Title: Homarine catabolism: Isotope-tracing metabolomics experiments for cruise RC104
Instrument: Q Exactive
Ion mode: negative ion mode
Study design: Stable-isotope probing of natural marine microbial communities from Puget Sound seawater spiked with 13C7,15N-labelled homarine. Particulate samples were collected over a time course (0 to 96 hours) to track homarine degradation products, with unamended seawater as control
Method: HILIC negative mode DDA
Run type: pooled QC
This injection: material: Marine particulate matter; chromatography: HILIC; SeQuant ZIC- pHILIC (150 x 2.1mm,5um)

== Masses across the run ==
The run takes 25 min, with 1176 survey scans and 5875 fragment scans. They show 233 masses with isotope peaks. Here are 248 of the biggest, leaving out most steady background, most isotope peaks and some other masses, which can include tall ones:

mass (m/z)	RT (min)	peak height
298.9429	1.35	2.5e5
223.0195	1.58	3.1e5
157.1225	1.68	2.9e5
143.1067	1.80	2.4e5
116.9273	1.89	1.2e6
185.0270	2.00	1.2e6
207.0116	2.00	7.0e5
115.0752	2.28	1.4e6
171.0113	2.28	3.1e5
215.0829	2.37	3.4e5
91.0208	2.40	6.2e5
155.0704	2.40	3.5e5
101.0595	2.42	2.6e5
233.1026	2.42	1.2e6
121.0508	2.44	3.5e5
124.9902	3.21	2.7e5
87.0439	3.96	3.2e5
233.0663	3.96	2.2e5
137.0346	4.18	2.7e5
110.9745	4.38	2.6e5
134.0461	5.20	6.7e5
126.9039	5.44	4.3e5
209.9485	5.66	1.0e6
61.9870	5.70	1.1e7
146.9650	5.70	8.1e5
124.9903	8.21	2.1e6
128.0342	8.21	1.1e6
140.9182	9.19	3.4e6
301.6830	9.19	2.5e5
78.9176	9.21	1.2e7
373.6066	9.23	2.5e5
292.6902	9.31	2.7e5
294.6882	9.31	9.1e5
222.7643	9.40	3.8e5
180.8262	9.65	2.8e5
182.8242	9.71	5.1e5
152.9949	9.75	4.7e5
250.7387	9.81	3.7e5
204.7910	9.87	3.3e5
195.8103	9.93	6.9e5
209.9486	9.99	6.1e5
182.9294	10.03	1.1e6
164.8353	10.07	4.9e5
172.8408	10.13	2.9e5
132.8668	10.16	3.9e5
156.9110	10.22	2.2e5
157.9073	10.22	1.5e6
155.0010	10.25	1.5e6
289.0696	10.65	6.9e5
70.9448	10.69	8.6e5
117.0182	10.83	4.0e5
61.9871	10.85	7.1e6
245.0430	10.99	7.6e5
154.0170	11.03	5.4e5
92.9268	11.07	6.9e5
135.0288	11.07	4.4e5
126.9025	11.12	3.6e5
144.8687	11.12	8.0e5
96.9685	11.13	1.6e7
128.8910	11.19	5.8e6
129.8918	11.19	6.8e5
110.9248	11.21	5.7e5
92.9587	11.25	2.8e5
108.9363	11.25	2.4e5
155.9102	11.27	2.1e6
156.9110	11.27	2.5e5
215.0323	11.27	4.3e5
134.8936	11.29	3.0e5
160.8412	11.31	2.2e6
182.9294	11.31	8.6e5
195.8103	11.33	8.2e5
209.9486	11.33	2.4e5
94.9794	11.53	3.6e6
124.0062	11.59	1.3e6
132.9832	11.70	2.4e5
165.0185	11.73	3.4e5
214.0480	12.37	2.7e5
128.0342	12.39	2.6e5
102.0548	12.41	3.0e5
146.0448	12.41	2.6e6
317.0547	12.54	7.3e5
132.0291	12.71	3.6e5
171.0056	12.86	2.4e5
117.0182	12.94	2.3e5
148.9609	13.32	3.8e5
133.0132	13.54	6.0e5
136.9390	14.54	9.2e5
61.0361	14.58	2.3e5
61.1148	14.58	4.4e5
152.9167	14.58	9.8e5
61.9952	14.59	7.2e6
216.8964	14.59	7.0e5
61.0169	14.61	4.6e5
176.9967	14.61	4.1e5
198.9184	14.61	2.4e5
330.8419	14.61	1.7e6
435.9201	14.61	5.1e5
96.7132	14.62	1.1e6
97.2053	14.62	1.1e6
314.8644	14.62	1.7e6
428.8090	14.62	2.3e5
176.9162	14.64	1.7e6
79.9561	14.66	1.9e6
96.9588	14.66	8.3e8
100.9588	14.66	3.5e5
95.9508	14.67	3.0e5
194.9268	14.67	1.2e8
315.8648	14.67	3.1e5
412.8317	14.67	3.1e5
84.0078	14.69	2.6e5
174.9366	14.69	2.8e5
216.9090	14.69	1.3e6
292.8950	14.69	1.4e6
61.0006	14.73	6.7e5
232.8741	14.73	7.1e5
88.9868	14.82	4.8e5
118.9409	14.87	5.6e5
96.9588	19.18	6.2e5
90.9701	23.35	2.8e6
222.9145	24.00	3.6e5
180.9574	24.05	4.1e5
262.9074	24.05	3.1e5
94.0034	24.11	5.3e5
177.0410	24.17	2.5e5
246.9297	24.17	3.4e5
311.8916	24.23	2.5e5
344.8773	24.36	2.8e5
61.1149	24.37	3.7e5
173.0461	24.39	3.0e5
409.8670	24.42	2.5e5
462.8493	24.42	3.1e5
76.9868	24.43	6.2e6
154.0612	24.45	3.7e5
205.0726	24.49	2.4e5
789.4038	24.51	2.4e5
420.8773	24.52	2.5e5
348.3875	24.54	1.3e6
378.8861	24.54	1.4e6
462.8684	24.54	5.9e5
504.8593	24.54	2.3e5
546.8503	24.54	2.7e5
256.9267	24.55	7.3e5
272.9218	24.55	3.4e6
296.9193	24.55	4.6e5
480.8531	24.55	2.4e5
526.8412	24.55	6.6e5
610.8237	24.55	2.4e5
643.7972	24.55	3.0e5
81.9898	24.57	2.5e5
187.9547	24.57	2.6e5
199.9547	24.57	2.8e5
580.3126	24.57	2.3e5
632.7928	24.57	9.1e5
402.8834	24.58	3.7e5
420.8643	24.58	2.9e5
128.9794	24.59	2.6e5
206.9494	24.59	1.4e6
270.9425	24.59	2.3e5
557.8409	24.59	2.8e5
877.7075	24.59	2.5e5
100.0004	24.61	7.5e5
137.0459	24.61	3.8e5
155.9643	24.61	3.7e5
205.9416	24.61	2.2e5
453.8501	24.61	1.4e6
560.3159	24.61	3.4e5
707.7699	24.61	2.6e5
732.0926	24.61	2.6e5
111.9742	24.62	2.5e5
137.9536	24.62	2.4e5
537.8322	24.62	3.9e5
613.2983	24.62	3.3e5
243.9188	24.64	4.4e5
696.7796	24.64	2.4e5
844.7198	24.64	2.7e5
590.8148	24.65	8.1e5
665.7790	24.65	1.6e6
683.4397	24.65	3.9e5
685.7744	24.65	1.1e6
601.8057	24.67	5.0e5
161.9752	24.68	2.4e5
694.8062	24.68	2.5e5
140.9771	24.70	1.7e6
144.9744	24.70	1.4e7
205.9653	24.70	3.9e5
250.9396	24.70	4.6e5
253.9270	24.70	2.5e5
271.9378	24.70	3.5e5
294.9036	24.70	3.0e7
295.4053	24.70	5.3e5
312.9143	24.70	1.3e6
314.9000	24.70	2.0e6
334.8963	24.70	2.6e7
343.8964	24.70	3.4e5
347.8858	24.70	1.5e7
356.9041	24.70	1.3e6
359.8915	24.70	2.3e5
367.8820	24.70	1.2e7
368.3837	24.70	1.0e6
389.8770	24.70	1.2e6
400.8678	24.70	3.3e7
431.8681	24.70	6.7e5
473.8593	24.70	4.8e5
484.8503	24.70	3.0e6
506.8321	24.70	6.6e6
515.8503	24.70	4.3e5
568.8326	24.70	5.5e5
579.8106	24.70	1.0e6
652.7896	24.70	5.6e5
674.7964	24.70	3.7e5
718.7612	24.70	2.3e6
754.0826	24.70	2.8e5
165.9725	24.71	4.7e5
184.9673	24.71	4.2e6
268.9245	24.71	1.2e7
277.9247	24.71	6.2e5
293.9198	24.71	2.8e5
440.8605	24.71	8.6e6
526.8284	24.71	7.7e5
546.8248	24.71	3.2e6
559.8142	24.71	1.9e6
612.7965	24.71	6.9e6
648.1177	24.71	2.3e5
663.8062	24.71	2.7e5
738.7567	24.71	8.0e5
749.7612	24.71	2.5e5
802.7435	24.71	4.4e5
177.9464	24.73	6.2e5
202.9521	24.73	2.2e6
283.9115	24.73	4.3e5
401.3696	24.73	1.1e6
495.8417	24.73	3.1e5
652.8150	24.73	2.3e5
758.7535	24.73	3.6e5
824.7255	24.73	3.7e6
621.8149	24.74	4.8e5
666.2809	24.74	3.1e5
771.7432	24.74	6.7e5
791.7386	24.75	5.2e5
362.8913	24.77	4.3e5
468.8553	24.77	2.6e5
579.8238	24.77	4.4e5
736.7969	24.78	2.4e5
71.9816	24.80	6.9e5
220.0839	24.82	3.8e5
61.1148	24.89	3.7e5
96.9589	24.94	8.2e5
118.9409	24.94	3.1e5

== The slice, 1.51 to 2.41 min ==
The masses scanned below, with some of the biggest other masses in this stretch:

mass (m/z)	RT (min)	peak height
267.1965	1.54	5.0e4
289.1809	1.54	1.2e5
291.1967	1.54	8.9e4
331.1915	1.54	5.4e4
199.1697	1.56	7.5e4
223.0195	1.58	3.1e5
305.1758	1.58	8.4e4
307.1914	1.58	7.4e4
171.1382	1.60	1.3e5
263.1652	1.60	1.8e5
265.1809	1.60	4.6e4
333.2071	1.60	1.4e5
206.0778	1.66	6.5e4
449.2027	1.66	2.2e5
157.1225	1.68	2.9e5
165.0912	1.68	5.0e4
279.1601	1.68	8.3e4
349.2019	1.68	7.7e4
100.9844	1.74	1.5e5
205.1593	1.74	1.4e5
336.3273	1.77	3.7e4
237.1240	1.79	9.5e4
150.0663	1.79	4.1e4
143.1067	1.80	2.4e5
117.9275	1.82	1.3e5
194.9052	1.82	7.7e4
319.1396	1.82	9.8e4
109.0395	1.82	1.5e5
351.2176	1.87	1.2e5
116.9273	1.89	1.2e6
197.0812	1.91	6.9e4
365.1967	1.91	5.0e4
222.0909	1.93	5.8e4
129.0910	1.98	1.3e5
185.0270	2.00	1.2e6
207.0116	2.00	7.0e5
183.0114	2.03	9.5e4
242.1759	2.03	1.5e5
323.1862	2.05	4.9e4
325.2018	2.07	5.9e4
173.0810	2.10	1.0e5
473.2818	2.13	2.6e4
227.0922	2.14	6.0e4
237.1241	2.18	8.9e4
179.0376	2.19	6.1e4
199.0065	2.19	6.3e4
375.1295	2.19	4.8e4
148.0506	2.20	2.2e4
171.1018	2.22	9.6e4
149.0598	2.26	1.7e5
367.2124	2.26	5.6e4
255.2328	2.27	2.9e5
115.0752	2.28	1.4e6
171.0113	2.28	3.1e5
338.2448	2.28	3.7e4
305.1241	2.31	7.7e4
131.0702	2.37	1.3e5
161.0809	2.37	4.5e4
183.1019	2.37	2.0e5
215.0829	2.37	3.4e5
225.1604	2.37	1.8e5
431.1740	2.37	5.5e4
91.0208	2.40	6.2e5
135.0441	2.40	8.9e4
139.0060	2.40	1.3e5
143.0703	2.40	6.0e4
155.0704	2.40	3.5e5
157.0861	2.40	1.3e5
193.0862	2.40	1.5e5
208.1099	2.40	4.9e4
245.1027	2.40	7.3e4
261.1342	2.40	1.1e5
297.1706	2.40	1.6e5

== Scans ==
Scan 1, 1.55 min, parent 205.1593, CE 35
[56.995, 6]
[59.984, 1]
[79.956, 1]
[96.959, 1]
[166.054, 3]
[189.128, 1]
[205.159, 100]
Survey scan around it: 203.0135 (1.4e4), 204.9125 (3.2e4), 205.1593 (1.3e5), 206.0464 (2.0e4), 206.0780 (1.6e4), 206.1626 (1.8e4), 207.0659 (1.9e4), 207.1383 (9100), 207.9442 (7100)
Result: Best ion formula, uncertain: C14H21O-. May be an in-source fragment.

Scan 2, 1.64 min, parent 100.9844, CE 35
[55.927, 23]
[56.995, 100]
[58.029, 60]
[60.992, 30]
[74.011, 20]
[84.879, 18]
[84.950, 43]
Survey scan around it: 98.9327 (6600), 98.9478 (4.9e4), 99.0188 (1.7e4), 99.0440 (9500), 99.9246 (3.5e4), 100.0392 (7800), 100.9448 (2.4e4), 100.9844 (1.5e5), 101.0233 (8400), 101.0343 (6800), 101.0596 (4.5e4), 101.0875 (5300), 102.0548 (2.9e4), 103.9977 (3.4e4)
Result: Neutral losses: CO2 to 56.995, C2H7N to 55.927.

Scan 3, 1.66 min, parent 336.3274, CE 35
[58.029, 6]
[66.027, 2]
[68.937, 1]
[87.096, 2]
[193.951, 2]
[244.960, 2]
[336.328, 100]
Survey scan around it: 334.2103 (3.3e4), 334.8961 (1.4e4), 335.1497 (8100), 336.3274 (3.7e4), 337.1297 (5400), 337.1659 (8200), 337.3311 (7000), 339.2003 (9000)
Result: Best ion formula, uncertain: C22H42NO-. A better scan would help confirm this.

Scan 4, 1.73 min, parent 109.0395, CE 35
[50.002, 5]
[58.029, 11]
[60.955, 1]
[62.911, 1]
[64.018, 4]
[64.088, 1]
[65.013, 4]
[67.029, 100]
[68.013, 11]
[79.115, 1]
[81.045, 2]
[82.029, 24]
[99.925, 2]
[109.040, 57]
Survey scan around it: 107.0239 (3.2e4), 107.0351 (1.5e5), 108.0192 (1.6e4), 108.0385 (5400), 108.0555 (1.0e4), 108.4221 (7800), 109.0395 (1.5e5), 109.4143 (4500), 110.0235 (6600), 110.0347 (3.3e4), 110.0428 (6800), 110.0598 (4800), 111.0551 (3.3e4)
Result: Neutral losses: HCN to 82.029, C2H2O to 67.029.

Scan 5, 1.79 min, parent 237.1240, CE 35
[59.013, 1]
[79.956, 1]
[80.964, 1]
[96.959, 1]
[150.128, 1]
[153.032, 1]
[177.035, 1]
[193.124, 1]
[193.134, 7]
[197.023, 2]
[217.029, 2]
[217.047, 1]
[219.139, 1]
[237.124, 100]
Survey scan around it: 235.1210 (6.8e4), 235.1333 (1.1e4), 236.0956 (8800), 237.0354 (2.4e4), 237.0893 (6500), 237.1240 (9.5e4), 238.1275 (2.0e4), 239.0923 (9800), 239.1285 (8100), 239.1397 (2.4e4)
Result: Ion formula C12H17N2O3-; adduct and structure open. A better scan would help confirm this.

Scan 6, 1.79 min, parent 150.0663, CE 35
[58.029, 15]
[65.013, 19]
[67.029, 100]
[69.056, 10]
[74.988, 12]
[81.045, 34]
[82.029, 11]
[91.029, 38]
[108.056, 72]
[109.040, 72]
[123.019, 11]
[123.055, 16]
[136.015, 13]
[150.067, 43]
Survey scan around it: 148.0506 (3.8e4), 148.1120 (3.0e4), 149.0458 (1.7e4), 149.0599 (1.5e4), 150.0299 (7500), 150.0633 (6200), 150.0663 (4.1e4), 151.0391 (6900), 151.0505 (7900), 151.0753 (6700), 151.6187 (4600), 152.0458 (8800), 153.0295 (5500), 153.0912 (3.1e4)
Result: Neutral losses: HCN to 123.055, C2H2O to 108.056.

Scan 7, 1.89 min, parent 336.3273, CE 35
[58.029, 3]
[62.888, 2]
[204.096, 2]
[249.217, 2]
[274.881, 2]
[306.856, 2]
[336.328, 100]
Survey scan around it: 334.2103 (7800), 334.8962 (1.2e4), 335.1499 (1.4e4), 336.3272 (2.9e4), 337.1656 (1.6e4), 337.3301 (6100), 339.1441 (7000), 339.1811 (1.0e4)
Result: Best ion formula, uncertain: C22H42NO-.

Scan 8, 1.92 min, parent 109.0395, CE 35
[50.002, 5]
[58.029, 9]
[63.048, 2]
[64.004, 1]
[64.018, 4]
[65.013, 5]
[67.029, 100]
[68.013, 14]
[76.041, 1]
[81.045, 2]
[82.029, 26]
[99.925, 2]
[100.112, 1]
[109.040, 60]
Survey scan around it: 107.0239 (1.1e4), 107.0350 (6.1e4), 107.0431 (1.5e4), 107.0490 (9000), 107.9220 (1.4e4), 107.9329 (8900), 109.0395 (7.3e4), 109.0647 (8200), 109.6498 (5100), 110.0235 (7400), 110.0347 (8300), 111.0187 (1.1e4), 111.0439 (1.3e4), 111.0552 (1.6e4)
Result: Neutral losses: HCN to 82.029, C2H2O to 67.029.

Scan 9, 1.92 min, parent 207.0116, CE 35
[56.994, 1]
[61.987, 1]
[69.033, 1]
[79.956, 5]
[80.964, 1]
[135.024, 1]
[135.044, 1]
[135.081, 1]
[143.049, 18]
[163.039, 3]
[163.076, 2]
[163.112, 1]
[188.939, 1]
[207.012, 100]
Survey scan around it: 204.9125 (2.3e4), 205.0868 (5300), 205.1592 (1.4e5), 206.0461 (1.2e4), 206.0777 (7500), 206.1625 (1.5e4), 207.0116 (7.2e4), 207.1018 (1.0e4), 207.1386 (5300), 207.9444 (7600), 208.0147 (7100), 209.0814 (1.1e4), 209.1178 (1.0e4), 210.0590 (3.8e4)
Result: [M-H]- of C10H8O3S; best candidate, uncertain: 2-Naphthalenesulfonic acid, O=S(=O)(O)c1ccc2ccccc2c1.

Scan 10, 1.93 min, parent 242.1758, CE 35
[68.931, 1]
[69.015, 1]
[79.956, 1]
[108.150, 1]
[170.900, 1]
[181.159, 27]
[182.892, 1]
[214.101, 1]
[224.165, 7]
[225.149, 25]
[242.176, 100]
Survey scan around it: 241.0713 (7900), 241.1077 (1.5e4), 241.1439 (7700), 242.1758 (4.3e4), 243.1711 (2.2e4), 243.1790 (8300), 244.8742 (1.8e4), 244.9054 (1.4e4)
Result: C13H24NO3-; most likely C13H25NO3 as [M-H]-. No structure assigned. A better scan would help confirm this. Confidence 0.92.
Structure candidates for C13H25NO3 [M-H]-, most likely first:
13-amino-13-oxotridecanoic acid, NC(=O)CCCCCCCCCCCC(=O)O (in silico) 18%
not listed 82%
Peak formulas, by exact mass:
m/z 242.176 precursor
m/z 225.149 C13H21O3- loss of NH3
m/z 224.165 C13H22NO2- loss of H2O

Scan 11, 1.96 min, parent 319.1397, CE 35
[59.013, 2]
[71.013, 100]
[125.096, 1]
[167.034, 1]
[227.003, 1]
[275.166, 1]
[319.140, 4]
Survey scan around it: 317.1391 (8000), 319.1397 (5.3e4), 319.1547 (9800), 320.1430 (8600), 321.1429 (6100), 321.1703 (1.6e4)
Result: Best ion formula, uncertain: C14H23O8-.

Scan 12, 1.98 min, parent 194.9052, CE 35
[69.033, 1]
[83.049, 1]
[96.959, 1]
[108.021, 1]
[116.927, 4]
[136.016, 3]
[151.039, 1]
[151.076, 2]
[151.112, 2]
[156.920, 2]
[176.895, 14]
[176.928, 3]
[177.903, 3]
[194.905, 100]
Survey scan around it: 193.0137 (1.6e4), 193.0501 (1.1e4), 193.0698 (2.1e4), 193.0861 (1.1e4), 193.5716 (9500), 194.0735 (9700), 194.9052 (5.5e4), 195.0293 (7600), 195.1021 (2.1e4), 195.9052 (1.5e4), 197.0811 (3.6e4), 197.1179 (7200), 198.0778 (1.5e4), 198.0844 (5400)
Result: Reads as inorganic or metal-containing ion. Confidence 0.80.

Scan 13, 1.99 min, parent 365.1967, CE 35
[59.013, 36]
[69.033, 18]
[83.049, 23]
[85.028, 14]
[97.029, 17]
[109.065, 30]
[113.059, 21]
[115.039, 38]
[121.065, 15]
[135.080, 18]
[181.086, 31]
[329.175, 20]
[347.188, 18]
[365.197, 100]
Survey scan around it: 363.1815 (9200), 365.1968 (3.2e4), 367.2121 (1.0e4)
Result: Ion formula C20H29O6-; adduct and structure open. A better scan would help confirm this.

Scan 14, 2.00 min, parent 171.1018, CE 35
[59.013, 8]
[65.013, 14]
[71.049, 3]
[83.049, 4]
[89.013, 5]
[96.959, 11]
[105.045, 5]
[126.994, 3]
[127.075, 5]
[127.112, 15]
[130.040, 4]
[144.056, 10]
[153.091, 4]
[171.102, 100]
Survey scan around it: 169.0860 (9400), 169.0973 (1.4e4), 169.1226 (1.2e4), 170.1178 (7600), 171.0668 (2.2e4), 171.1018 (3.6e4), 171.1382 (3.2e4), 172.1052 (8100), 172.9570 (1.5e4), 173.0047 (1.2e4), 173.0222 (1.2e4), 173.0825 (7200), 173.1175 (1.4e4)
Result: Ion formula C9H15O3-; adduct and structure open. A better scan would help confirm this. The spectrum may be mixed.

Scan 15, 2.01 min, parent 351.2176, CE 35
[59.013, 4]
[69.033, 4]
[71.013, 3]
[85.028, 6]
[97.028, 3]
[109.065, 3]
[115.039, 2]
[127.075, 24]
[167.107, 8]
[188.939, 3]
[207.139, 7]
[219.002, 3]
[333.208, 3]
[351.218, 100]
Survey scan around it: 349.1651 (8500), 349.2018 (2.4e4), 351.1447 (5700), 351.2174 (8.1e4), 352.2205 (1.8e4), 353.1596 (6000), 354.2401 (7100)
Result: C20H31O5-; most likely C20H32O5 as [M-H]-. No structure assigned.

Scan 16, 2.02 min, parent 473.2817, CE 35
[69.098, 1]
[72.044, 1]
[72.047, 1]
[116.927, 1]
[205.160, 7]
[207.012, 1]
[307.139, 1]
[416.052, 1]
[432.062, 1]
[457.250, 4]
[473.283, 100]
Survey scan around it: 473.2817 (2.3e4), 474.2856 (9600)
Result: Best ion formula, uncertain: C28H42O4P-. A better scan would help confirm this.

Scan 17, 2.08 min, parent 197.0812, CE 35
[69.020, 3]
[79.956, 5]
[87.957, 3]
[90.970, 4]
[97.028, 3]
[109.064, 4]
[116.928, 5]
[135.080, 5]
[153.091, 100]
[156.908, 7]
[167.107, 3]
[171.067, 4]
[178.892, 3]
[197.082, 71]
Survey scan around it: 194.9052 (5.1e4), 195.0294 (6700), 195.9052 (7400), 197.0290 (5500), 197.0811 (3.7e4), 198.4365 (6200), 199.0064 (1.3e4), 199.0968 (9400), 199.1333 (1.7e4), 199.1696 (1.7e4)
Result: Best ion formula, uncertain: C10H13O4-. A better scan would help confirm this.

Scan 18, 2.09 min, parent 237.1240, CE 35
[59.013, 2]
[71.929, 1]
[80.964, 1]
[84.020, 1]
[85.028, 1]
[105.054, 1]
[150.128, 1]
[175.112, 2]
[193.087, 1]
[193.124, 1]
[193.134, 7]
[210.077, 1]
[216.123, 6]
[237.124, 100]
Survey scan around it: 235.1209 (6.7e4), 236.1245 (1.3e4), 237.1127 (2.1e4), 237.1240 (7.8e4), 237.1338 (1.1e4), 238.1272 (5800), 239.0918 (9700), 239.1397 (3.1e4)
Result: Ion formula C12H17N2O3-; adduct and structure open. A better scan would help confirm this.

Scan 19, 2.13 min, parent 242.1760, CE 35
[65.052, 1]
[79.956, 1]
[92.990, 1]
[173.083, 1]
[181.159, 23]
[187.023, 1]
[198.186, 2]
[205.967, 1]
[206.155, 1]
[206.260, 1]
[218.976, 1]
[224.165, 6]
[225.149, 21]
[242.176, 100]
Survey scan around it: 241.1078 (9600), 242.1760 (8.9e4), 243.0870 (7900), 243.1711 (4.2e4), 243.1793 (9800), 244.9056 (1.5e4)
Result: C13H24NO3-; most likely C13H25NO3 as [M-H]-. No structure assigned. Confidence 0.97.
Structure candidates for C13H25NO3 [M-H]-, most likely first:
13-amino-13-oxotridecanoic acid, NC(=O)CCCCCCCCCCCC(=O)O (in silico) 20%
not listed 80%
Peak formulas, by exact mass:
m/z 242.176 precursor
m/z 225.149 C13H21O3- loss of NH3
m/z 224.165 C13H22NO2- loss of H2O
m/z 198.186 C12H24NO- loss of CO2

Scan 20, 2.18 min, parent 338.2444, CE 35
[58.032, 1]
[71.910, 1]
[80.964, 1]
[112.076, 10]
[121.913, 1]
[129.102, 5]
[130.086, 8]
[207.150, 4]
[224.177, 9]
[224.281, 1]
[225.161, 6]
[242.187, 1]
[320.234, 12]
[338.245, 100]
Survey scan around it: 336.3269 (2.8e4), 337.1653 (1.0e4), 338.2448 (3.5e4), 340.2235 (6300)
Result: C18H32N3O3-; most likely C18H33N3O3 as [M-H]-. No structure assigned.

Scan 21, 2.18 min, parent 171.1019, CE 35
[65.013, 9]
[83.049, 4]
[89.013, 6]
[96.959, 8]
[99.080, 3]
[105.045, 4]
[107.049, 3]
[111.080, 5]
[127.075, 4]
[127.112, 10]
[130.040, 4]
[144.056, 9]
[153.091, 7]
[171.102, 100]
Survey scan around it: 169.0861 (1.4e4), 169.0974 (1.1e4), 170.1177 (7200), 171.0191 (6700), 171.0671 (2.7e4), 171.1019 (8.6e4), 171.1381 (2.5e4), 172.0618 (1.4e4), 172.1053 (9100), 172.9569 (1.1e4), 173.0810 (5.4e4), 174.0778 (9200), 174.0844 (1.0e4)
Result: Ion formula C9H15O3-; adduct and structure open. A better scan would help confirm this.

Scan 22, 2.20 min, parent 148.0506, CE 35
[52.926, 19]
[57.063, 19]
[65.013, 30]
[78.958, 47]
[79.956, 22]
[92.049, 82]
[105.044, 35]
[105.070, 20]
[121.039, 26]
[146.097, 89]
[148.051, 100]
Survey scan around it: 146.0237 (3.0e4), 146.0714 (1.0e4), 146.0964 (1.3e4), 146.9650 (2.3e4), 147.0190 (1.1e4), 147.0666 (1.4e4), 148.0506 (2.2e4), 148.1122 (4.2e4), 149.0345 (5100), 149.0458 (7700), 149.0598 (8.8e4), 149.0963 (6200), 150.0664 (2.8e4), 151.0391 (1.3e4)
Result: Neutral losses: HNCO to 105.044. The spectrum may be mixed.

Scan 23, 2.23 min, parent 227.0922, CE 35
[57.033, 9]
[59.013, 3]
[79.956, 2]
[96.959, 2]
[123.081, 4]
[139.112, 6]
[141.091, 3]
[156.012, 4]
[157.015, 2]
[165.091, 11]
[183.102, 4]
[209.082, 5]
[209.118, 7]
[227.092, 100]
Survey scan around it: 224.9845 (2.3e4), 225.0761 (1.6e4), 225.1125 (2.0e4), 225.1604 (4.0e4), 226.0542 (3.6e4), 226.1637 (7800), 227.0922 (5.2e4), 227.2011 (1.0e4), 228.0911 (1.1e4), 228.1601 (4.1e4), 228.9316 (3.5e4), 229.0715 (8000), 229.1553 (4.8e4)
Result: Best ion formula, uncertain: C11H15O5-.

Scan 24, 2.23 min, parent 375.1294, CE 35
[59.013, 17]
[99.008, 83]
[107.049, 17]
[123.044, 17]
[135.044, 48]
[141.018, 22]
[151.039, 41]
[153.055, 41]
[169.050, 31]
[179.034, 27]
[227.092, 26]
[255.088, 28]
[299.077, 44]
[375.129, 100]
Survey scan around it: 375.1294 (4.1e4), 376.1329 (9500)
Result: Ion formula C16H23O10-; adduct and structure open.

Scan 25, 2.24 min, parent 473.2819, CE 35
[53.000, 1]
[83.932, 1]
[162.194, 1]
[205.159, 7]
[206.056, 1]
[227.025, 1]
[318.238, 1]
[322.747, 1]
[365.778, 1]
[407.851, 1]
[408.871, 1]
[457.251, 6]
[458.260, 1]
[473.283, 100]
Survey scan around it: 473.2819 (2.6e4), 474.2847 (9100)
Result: Best ion formula, uncertain: C28H42O4P-. A better scan would help confirm this. Confidence 0.76.
Structure candidates for C28H43O4P [M-H]-, most likely first:
bis(3,5-ditert-butyl-4-hydroxyphenyl)phosphinic acid, CC(C)(C)c1cc(P(=O)(O)c2cc(C(C)(C)C)c(O)c(C(C)(C)C)c2)cc(C(C)(C)C)c1O 23%
bis(2,4-ditert-butylphenyl) hydrogen phosphate, CC(C)(C)c1ccc(OP(=O)(O)Oc2ccc(C(C)(C)C)cc2C(C)(C)C)c(C(C)(C)C)c1 10%
CC(C)(C)CC(C)(C)c1ccc(OP(=O)(O)Oc2ccc(C(C)(C)CC(C)(C)C)cc2)cc1 4%
not listed 63%
Peak formulas, by exact mass:
m/z 473.283 precursor
m/z 457.251 C27H38O4P- loss of CH4
m/z 205.159 C14H21O-

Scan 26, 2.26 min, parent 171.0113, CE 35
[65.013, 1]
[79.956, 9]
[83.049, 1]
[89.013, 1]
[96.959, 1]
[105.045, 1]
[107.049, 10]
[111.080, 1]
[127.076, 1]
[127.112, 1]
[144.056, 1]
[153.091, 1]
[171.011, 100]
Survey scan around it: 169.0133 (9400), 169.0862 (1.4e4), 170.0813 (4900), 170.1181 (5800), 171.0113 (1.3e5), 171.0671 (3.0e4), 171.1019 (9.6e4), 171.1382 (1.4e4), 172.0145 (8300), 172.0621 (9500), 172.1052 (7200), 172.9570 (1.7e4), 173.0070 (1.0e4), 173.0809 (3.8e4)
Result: Ion formula C7H7O3S-; adduct and structure open. A better scan would help confirm this. The spectrum may be mixed.

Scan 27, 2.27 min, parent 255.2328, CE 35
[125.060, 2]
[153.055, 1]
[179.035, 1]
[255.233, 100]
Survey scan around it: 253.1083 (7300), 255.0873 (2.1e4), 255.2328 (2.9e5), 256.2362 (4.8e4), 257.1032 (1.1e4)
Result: C16H31O2-; most likely C16H32O2 as [M-H]-. No structure assigned.

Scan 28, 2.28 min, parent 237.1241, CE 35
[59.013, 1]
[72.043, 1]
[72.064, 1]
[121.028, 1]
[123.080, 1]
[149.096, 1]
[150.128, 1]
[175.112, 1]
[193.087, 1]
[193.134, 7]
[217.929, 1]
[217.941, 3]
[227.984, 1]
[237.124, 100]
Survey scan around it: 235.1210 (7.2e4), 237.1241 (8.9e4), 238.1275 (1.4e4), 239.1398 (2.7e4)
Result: Ion formula C12H17N2O3-; adduct and structure open. A better scan would help confirm this.

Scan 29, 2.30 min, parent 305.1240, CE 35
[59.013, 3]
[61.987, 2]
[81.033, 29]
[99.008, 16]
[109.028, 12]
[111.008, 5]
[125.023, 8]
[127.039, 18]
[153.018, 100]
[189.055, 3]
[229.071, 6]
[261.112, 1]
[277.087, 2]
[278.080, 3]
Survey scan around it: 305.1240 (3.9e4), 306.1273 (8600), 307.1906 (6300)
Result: C13H21O8-; most likely C13H22O8 as [M-H]-. No structure assigned.

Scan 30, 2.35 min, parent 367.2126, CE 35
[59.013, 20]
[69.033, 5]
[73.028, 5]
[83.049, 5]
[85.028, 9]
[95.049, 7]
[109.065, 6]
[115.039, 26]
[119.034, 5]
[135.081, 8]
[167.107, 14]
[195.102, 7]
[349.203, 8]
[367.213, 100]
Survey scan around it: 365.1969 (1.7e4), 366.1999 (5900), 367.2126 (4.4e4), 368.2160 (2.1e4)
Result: Best ion formula, uncertain: C20H31O6-. A better scan would help confirm this.

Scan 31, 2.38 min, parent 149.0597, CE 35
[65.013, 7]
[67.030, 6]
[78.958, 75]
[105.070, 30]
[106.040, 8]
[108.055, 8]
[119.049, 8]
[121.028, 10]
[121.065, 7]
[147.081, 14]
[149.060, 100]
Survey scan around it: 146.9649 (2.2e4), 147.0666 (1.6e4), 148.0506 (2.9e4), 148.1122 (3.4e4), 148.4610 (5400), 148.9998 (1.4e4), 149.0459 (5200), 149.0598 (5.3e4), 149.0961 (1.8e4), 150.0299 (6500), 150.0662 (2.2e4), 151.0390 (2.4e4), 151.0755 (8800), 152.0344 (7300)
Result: Neutral losses: C2H4 to 121.028, CH2O to 119.049, CO2 to 105.070.

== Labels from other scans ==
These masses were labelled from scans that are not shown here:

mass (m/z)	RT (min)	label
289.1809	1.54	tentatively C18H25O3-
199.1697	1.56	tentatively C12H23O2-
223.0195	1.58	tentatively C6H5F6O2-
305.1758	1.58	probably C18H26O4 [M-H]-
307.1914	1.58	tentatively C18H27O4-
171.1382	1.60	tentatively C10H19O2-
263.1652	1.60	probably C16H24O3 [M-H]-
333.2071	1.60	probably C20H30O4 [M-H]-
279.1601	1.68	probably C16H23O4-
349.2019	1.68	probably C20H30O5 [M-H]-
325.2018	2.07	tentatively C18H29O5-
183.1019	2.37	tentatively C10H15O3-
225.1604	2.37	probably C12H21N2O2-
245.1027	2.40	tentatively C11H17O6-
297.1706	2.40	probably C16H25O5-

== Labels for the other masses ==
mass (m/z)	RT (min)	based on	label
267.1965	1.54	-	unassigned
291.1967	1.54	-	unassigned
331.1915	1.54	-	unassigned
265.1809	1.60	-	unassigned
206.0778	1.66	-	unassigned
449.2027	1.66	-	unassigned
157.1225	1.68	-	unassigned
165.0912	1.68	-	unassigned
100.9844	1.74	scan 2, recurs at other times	unassigned (perhaps background, or a peak's tail)
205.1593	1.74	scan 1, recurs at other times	tentatively C14H21O- (perhaps background, or a peak's tail)
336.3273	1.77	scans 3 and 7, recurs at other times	tentatively C22H42NO- (perhaps background, or a peak's tail)
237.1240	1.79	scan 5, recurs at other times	probably C12H17N2O3- (perhaps background, or a peak's tail)
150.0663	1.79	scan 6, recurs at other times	unassigned (perhaps background, or a peak's tail)
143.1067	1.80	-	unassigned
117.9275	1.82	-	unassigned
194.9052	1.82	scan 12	probably an inorganic or metal-containing ion
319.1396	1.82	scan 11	tentatively C14H23O8-
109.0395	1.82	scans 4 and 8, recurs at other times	unassigned (perhaps background, or a peak's tail)
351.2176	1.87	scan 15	probably C20H32O5 [M-H]-
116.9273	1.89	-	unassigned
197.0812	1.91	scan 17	tentatively C10H13O4-
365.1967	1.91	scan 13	probably C20H29O6-
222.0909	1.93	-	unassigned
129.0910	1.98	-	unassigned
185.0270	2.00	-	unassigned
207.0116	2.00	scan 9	tentatively 2-Naphthalenesulfonic acid, C10H8O3S [M-H]-, usually a lab contaminant
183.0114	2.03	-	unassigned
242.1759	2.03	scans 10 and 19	probably C13H25NO3 [M-H]-
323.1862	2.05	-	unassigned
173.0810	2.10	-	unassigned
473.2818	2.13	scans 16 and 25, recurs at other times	tentatively C28H42O4P- (perhaps background, or a peak's tail)
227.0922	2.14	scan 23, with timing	C11H15O5-, probably an in-source fragment of the molecule that gives 375.1295 (C16H23O10-)
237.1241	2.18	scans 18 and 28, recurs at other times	probably C12H17N2O3- (perhaps background, or a peak's tail)
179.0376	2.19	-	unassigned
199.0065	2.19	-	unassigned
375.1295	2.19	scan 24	probably C16H23O10-
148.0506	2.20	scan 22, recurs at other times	unassigned (perhaps background, or a peak's tail)
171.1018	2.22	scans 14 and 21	probably C9H15O3- (the spectrum may be mixed)
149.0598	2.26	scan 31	unassigned
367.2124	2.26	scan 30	tentatively C20H31O6-
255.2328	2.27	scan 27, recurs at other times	probably C16H32O2 [M-H]- (perhaps background, or a peak's tail)
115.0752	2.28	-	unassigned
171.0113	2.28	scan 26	probably C7H7O3S- (the spectrum may be mixed)
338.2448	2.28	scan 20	probably C18H33N3O3 [M-H]-
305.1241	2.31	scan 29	probably C13H22O8 [M-H]-
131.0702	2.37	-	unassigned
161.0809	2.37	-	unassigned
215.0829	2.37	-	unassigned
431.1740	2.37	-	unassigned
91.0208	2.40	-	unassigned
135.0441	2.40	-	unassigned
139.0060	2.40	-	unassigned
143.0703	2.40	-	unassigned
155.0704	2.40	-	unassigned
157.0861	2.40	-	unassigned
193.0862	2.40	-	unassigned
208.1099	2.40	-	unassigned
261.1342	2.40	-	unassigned